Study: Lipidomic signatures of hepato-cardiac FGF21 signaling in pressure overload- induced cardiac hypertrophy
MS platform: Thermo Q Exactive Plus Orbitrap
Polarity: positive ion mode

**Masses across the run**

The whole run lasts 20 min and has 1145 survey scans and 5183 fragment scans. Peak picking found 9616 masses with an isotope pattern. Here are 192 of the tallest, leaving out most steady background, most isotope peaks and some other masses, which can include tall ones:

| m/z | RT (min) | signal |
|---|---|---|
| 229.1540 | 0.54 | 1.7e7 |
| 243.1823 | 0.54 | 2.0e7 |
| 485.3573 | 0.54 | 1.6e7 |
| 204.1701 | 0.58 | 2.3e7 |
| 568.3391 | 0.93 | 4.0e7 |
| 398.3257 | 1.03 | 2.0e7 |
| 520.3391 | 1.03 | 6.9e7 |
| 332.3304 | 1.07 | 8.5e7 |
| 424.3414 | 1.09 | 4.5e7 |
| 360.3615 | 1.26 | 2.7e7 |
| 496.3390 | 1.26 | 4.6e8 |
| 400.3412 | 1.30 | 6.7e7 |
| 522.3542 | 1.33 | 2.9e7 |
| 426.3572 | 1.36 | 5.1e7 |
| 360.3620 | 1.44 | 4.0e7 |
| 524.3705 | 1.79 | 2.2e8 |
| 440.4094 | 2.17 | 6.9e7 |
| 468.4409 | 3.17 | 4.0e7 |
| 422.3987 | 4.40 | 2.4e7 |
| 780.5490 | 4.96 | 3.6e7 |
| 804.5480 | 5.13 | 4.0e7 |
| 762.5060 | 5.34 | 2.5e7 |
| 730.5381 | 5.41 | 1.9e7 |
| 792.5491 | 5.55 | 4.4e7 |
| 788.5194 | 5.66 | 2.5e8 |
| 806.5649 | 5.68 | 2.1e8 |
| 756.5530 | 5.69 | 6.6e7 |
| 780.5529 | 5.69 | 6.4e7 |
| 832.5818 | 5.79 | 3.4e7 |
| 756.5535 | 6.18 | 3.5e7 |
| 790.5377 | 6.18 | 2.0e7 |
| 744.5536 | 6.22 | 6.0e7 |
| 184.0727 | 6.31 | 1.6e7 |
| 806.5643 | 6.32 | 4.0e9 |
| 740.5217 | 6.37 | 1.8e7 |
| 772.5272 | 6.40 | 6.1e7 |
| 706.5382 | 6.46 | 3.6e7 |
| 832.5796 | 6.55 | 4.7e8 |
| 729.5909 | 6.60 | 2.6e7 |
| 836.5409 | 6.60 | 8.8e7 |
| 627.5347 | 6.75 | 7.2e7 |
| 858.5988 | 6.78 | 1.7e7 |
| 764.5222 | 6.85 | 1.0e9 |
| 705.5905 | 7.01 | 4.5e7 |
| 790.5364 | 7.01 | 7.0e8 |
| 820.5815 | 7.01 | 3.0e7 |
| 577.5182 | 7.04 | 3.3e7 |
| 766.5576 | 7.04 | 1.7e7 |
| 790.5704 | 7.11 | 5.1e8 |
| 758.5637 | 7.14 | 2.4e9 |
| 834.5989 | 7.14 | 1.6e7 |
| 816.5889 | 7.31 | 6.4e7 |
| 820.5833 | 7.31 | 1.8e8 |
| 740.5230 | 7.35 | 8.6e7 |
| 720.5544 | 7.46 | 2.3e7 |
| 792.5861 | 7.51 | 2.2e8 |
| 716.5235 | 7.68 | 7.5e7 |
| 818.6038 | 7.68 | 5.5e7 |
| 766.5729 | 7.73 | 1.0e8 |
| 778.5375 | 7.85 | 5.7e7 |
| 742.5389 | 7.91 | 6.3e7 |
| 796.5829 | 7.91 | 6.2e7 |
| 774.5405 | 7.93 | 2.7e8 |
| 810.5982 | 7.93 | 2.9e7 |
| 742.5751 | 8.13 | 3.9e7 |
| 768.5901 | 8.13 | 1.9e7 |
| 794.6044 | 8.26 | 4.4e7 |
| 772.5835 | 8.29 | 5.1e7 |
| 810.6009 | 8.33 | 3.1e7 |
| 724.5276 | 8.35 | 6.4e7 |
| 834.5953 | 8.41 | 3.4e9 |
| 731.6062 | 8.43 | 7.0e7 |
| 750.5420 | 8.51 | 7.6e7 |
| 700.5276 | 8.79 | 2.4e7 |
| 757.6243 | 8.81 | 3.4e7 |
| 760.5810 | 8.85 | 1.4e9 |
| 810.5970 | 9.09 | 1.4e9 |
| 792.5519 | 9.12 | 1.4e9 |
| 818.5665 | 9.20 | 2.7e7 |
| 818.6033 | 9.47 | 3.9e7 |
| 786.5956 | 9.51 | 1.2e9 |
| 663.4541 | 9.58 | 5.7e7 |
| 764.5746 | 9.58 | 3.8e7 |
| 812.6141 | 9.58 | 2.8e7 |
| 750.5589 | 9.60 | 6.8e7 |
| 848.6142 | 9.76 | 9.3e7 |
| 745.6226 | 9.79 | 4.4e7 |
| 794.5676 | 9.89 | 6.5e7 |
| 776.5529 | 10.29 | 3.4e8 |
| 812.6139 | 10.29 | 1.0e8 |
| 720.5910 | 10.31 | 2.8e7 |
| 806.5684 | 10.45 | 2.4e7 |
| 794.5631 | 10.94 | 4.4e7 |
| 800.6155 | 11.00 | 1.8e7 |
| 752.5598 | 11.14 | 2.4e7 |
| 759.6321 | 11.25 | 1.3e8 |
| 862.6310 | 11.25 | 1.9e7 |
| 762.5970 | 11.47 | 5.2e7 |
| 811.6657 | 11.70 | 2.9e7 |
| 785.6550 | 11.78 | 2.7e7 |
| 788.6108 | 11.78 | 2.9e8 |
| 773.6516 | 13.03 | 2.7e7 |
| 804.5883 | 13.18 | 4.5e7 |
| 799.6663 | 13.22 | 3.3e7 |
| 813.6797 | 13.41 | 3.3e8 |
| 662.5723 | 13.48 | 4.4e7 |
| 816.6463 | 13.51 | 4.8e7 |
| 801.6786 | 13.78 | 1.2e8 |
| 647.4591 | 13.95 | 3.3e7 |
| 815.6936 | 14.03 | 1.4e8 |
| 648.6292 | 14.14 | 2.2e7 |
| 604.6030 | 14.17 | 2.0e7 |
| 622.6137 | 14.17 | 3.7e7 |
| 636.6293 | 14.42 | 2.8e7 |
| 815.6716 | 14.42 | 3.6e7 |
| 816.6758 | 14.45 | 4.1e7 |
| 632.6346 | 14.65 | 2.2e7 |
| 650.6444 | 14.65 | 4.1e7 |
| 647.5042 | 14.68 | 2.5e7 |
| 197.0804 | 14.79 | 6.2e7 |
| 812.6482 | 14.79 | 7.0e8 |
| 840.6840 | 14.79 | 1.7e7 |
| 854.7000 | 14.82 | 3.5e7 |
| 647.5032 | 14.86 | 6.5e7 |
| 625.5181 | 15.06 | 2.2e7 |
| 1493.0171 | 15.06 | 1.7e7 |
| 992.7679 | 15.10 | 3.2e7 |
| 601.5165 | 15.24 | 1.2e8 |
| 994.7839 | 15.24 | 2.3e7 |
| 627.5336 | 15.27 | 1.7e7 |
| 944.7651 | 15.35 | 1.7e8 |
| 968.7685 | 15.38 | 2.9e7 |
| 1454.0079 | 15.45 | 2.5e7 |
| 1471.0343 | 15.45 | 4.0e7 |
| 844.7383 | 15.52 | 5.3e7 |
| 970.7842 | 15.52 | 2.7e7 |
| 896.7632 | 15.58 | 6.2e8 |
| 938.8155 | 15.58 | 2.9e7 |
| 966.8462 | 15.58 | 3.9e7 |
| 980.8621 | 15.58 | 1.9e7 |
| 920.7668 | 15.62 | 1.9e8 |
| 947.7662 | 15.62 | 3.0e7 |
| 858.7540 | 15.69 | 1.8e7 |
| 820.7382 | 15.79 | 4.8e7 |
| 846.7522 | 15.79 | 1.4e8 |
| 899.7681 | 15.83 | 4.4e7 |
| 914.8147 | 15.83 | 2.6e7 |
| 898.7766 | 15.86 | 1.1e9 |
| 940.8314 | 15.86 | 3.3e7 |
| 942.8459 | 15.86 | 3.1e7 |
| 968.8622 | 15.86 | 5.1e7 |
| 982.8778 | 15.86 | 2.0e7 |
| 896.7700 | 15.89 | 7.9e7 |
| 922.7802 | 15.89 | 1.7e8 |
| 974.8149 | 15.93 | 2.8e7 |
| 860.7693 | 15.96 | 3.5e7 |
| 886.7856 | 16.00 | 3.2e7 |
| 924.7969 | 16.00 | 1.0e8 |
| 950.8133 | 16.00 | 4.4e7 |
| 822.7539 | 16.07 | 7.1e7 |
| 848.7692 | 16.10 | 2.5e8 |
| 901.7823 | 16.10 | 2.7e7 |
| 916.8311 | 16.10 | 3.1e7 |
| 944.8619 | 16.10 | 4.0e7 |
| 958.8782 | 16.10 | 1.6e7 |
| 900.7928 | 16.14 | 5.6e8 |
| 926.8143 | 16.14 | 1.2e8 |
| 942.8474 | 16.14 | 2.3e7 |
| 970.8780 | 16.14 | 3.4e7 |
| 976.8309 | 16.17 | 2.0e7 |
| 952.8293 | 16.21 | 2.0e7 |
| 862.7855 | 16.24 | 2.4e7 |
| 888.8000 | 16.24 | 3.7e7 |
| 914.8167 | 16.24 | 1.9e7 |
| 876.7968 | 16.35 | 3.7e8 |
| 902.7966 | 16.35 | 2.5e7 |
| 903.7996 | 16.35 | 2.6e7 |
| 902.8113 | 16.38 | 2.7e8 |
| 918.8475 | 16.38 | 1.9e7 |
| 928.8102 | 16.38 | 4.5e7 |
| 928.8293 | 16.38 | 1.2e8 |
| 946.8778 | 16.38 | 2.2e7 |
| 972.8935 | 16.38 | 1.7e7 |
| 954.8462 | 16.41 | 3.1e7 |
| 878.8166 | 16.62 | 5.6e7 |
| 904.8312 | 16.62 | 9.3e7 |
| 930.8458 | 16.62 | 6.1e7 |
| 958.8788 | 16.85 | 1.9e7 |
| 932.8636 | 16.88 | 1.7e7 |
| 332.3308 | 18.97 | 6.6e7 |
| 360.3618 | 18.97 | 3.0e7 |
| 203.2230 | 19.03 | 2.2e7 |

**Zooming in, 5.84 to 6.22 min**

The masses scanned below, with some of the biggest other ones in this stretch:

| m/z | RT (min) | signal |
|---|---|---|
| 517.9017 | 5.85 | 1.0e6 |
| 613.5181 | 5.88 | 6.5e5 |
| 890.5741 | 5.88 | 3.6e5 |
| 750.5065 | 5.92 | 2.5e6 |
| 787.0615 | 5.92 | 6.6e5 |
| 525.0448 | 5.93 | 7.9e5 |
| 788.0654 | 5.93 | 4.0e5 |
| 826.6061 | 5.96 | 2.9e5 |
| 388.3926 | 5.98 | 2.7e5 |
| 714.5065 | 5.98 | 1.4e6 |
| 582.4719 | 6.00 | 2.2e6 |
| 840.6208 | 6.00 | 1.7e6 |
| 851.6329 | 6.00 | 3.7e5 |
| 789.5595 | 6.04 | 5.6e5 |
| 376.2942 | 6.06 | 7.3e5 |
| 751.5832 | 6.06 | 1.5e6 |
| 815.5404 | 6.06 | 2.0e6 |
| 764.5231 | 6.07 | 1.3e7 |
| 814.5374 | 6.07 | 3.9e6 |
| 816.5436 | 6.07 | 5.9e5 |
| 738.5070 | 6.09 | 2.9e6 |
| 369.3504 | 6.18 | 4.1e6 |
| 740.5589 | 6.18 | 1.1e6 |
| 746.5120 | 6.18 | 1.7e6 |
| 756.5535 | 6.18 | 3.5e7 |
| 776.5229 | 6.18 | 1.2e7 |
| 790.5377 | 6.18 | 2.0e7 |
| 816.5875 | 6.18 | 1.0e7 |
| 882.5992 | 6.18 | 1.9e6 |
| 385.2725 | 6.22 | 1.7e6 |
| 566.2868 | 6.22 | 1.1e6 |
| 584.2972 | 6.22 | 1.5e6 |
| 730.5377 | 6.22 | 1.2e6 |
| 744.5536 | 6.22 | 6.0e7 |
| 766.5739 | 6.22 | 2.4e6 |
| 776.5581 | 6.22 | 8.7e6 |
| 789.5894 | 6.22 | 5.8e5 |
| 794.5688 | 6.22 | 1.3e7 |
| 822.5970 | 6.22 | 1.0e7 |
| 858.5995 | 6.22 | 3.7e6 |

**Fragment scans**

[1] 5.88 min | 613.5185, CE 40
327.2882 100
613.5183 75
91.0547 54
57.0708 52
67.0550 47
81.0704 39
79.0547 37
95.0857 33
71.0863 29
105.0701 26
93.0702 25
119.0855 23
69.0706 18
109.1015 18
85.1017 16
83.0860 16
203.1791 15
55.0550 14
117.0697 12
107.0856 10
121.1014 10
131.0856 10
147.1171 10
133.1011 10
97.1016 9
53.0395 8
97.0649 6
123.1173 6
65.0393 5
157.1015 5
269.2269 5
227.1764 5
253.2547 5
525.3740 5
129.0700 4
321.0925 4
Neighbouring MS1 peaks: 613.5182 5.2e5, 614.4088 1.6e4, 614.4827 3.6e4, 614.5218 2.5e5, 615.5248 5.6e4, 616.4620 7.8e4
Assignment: Tentative composition C40H69O4+.
Assigned peaks: 53.0395 C4H5+; 55.0550 C4H7+; 57.0708 C4H9+; 65.0393 C5H5+; 67.0550 C5H7+; 69.0706 C5H9+; 71.0863 C5H11+; 79.0547 C6H7+; 81.0704 C6H9+; 83.0860 C6H11+; 85.1017 C6H13+; 91.0547 C7H7+; 93.0702 C7H9+; 95.0857 C7H11+; 97.0649 C6H9O+; 97.1016 C7H13+; 105.0701 C8H9+; 107.0856 C8H11+; 109.1015 C8H13+; 117.0697 C9H9+; 119.0855 C9H11+; 121.1014 C9H13+; 123.1173 C9H15+; 129.0700 C10H9+; 131.0856 C10H11+; 133.1011 C10H13+; 147.1171 C11H15+; 157.1015 C12H13+; 203.1791 C15H23+; 253.2547 C17H33O+; 269.2269 C20H29+; 327.2882 C20H39O3+; 613.5183 C40H69O4+ precursor

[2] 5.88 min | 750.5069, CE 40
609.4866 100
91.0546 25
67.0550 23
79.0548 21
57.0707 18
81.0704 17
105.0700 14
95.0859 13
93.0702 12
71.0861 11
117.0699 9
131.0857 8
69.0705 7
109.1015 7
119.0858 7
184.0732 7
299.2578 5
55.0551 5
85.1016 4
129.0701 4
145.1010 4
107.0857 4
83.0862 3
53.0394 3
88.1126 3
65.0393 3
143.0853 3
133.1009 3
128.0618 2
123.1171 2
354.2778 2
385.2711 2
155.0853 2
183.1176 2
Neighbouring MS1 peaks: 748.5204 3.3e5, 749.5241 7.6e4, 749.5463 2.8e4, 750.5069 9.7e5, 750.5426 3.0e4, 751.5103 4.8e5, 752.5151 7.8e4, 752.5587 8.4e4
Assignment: The ion is C42H73NO8P+. Confidence 1.00. Class: Glycerophospholipids.
Assigned peaks: 55.0551 C4H7+; 57.0707 C4H9+; 67.0550 C5H7+; 69.0705 C5H9+; 71.0861 C5H11+; 79.0548 C6H7+; 81.0704 C6H9+; 85.1016 C6H13+; 91.0546 C7H7+; 93.0702 C7H9+; 95.0859 C7H11+; 105.0700 C8H9+; 109.1015 C8H13+; 117.0699 C9H9+; 119.0858 C9H11+; 131.0857 C10H11+; 299.2578 C18H35O3+

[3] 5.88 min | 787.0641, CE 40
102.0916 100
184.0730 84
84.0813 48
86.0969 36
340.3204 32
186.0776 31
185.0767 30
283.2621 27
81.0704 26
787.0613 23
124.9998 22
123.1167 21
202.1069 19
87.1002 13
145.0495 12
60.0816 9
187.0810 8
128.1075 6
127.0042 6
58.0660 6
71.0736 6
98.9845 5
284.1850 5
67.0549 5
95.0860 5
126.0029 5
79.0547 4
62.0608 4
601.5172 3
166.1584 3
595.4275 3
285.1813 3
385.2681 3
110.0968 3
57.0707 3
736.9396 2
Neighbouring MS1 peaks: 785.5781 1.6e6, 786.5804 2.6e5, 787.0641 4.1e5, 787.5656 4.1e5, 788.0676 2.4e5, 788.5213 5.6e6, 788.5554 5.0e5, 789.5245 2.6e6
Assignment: Low-mass fragments fit 123.1167 C9H15+, 86.0969 C5H12N+, 84.0813 C5H10N+, 81.0704 C6H9+, 60.0816 C3H10N+, 58.0660 C3H8N+. Commonly read as 84.0813 (lysine or pipecolate immonium), though other structures fit. No formula scored well. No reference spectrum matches.

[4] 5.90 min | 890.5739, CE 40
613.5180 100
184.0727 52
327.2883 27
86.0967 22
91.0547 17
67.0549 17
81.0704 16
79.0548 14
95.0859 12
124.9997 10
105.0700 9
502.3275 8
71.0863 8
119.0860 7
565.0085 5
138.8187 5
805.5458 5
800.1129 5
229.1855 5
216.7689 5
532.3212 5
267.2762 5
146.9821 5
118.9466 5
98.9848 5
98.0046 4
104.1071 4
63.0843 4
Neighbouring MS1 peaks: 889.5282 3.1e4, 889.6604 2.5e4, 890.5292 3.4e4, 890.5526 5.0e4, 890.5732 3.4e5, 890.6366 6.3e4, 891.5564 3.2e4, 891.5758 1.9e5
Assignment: Tentative composition C46H85NO13P+. Confidence 0.75. Class: Glycerophospholipids.
Assigned peaks: 67.0549 C5H7+; 71.0863 C5H11+; 79.0548 C6H7+; 81.0704 C6H9+; 91.0547 C7H7+; 95.0859 C7H11+; 98.9848 H4O4P+; 105.0700 C8H9+; 119.0860 C9H11+; 124.9997 C2H6O4P+; 327.2883 C20H39O3+; 613.5180 C40H69O4+

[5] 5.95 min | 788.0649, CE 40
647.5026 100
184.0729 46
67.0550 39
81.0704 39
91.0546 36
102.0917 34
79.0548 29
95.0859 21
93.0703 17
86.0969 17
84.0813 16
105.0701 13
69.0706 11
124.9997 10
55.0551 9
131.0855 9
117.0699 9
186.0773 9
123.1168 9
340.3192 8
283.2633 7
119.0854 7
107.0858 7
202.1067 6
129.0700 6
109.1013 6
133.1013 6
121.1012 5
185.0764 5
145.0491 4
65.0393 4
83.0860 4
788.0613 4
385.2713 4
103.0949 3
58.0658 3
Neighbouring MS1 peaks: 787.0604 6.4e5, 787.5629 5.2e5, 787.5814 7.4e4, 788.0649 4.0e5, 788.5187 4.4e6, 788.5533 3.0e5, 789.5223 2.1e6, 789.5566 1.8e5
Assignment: Low-mass fragments fit 133.1013 C10H13+, 131.0855 C10H11+, 129.0700 C10H9+, 123.1168 C9H15+, 119.0854 C9H11+, 117.0699 C9H9+, 109.1013 C8H13+, 107.0858 C8H11+, 105.0701 C8H9+, 95.0859 C7H11+, 93.0703 C7H9+, 91.0546 C7H7+, 86.0969 C5H12N+, 84.0813 C5H10N+, 81.0704 C6H9+, 79.0548 C6H7+, 69.0706 C5H9+, 67.0550 C5H7+, 55.0551 C4H7+. Commonly read as 91.0546 (benzyl or tropylium), 84.0813 (lysine or pipecolate immonium), though other structures fit. No formula scored well. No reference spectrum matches. The spectrum may be mixed.

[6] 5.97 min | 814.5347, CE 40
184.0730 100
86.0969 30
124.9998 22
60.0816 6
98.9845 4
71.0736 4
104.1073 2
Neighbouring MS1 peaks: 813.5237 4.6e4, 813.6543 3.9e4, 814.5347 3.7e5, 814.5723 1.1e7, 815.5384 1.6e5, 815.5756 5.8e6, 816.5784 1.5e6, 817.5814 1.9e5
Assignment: Tentative composition C45H78NNaO8P+. Confidence 0.67. The spectrum may be mixed.
Assigned peaks: 60.0816 C3H10N+; 86.0969 C5H12N+

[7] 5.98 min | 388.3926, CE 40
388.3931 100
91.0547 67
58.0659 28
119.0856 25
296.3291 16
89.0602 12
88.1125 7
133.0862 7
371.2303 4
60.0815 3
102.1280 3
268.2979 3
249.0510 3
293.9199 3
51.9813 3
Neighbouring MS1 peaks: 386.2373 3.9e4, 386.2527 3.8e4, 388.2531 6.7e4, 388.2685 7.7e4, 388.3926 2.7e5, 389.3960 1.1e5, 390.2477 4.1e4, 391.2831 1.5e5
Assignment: [M]+ of C27H50N; probably N-Benzyldimethylstearyl ammonium, CCCCCCCCCCCCCCCCCC[N+](C)(C)Cc1ccccc1 or a near isomer. Confidence 0.80.
Assigned peaks: 58.0659 C3H8N+; 60.0815 C3H10N+; 88.1125 C5H14N+; 91.0547 C7H7+; 102.1280 C6H16N+; 119.0856 C9H11+; 388.3931 C27H50N+ precursor

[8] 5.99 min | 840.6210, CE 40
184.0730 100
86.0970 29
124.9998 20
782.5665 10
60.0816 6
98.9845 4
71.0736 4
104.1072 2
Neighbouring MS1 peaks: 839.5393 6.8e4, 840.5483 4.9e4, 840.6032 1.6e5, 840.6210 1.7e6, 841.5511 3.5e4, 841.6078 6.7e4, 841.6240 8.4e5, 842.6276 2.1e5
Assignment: Low-mass fragments fit 86.0970 C5H12N+, 60.0816 C3H10N+. No formula scored well. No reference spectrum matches.

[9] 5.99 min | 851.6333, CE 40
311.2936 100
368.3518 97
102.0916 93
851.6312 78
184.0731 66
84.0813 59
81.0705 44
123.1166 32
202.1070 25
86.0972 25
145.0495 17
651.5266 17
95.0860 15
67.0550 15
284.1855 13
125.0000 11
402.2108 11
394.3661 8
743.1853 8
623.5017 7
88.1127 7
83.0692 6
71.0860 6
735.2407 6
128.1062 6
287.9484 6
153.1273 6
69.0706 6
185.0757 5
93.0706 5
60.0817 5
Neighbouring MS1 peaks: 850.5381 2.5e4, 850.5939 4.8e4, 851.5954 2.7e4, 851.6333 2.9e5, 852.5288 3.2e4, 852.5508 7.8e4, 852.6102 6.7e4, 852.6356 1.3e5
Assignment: Low-mass fragments fit 123.1166 C9H15+, 95.0860 C7H11+, 93.0706 C7H9+, 88.1127 C5H14N+, 86.0972 C5H12N+, 84.0813 C5H10N+, 81.0705 C6H9+, 71.0860 C5H11+, 69.0706 C5H9+, 67.0550 C5H7+. Commonly read as 84.0813 (lysine or pipecolate immonium), though other structures fit. No formula scored well. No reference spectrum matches.

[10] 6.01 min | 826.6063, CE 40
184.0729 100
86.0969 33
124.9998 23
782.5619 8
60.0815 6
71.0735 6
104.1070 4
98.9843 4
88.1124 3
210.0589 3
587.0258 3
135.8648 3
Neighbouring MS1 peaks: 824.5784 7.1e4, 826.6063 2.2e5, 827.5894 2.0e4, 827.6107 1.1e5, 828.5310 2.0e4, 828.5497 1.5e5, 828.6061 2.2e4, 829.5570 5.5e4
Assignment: Low-mass fragments fit 86.0969 C5H12N+, 60.0815 C3H10N+. No formula scored well. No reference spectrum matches.

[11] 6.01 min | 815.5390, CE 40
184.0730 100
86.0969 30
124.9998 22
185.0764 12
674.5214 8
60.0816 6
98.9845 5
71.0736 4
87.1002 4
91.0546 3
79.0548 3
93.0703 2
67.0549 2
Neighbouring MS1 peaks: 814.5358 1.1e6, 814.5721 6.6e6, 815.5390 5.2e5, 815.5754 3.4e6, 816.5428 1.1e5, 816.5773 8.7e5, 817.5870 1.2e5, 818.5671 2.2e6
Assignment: Low-mass fragments fit 86.0969 C5H12N+, 60.0816 C3H10N+. No formula scored well. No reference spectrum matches. The spectrum may be mixed.

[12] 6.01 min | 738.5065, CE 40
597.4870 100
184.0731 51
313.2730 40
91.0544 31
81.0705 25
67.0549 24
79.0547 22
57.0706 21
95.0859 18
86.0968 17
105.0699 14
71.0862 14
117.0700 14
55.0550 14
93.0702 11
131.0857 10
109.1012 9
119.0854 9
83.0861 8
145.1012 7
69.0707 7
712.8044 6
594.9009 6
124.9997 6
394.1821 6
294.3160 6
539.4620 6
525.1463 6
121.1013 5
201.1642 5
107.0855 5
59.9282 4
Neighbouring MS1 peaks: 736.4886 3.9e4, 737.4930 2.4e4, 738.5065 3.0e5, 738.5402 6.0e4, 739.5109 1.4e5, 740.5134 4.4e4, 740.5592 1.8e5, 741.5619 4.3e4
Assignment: The ion is C41H73NO8P+. Confidence 0.99.
Assigned peaks: 55.0550 C4H7+; 57.0706 C4H9+; 67.0549 C5H7+; 69.0707 C5H9+; 71.0862 C5H11+; 79.0547 C6H7+; 81.0705 C6H9+; 83.0861 C6H11+; 86.0968 C5H12N+; 91.0544 C7H7+; 93.0702 C7H9+; 95.0859 C7H11+; 105.0699 C8H9+; 107.0855 C8H11+; 109.1012 C8H13+; 117.0700 C9H9+; 119.0854 C9H11+; 121.1013 C9H13+; 124.9997 C2H6O4P+; 131.0857 C10H11+; 145.1012 C11H13+; 201.1642 C15H21+; 294.3160 C20H40N+; 313.2730 C19H37O3+

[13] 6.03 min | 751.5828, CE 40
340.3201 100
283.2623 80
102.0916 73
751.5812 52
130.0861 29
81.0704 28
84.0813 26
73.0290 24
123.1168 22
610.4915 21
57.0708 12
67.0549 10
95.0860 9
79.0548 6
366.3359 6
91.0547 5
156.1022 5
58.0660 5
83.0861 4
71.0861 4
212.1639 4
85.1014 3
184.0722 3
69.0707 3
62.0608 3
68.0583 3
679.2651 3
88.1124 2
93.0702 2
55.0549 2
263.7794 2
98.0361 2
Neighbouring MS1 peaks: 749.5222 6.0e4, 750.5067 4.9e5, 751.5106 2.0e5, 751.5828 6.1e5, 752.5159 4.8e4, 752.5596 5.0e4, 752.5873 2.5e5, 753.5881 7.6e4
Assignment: Low-mass fragments fit 123.1168 C9H15+, 95.0860 C7H11+, 84.0813 C5H10N+, 81.0704 C6H9+, 79.0548 C6H7+, 73.0290 C3H5O2+, 67.0549 C5H7+, 57.0708 C4H9+. Commonly read as 84.0813 (lysine or pipecolate immonium), though other structures fit. Formula candidates: C43H79N2O8+ 0.23. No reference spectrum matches.

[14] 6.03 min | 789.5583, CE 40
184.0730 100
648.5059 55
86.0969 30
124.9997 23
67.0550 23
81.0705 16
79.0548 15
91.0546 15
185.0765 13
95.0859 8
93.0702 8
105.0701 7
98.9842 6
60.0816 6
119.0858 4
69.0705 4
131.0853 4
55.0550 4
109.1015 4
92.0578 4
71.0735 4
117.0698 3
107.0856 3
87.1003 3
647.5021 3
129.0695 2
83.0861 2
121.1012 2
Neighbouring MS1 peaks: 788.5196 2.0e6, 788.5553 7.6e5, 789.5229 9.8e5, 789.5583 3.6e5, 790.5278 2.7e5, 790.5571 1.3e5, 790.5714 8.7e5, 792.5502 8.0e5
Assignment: Tentatively the lipid PE O-40:9 (C45H74NO7P, [M+NH4]+). This ion alone may not settle the call. Confidence 0.51. The spectrum may be mixed.
Assigned peaks: 60.0816 C3H10N+; 67.0550 C5H7+; 69.0705 C5H9+; 79.0548 C6H7+; 81.0705 C6H9+; 86.0969 C5H12N+; 91.0546 C7H7+; 93.0702 C7H9+; 95.0859 C7H11+; 98.9842 H4O4P+; 105.0701 C8H9+; 119.0858 C9H11+; 124.9997 C2H6O4P+; 131.0853 C10H11+

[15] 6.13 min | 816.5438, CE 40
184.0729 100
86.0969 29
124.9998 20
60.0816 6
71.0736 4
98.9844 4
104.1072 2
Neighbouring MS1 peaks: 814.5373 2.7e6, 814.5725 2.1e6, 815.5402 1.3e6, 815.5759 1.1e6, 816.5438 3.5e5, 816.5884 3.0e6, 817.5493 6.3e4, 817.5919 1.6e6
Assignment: Low-mass fragments fit 86.0969 C5H12N+, 60.0816 C3H10N+. No formula scored well. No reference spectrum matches. The spectrum may be mixed.

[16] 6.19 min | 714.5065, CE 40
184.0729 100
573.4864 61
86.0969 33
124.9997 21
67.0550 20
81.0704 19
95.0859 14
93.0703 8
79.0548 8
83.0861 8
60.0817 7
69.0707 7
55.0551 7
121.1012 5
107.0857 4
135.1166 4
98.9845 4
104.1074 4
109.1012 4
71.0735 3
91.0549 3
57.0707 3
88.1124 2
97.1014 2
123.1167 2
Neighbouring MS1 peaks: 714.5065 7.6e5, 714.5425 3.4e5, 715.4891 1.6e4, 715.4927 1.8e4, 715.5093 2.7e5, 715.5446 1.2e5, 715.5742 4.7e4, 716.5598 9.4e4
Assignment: Tentative composition C39H73NO8P+. Confidence 0.82.
Assigned peaks: 55.0551 C4H7+; 60.0817 C3H10N+; 67.0550 C5H7+; 69.0707 C5H9+; 79.0548 C6H7+; 81.0704 C6H9+; 83.0861 C6H11+; 86.0969 C5H12N+; 93.0703 C7H9+; 95.0859 C7H11+; 107.0857 C8H11+; 121.1012 C9H13+; 124.9997 C2H6O4P+; 573.4864 C37H65O4+

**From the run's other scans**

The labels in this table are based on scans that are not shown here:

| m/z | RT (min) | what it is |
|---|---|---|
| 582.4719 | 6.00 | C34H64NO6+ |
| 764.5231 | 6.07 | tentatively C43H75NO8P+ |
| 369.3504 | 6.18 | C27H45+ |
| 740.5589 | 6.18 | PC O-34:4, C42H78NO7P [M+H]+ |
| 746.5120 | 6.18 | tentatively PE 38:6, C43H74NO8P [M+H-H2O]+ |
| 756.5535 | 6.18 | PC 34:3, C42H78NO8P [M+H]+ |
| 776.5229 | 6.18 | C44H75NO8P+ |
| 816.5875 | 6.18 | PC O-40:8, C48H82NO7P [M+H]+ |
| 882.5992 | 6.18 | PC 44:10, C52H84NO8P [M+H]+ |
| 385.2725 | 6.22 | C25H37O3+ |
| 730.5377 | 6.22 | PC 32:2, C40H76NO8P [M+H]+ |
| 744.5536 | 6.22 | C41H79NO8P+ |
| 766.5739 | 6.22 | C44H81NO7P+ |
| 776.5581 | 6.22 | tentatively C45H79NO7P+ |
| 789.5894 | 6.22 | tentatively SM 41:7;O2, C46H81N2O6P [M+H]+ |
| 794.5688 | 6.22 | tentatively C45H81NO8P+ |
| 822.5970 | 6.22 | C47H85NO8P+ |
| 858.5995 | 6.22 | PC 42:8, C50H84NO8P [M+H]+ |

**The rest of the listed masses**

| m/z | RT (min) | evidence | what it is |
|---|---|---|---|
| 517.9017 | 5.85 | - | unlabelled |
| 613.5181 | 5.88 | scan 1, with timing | C40H69O4+, probably an in-source fragment of the molecule that gives 890.5741 (tentatively C46H85NO13P+) |
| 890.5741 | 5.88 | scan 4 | tentatively C46H85NO13P+ |
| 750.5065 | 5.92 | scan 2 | C42H73NO8P+ |
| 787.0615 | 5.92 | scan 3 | unlabelled |
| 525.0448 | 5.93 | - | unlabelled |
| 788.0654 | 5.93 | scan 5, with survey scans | probably an isotope peak of 787.0615 |
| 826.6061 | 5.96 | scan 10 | unlabelled |
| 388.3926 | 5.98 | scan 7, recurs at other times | likely N-Benzyldimethylstearyl ammonium or an isomer, C27H50N [M]+, usually a lab contaminant (perhaps background, or a peak's tail) |
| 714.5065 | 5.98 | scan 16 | tentatively C39H73NO8P+ |
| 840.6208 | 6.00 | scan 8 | unlabelled |
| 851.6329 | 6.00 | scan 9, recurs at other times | unlabelled (perhaps background, or a peak's tail) |
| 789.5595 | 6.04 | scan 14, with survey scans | probably an isotope peak of 788.5563, and not the ion that its scan alone suggests |
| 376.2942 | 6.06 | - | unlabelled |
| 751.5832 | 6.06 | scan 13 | unlabelled |
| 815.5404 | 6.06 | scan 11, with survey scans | probably an isotope peak of 814.5374 |
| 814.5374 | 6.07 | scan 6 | tentatively C45H78NNaO8P+ (the spectrum may be mixed) |
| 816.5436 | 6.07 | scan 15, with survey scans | probably an isotope peak of 814.5374 |
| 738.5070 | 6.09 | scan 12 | C41H73NO8P+ |
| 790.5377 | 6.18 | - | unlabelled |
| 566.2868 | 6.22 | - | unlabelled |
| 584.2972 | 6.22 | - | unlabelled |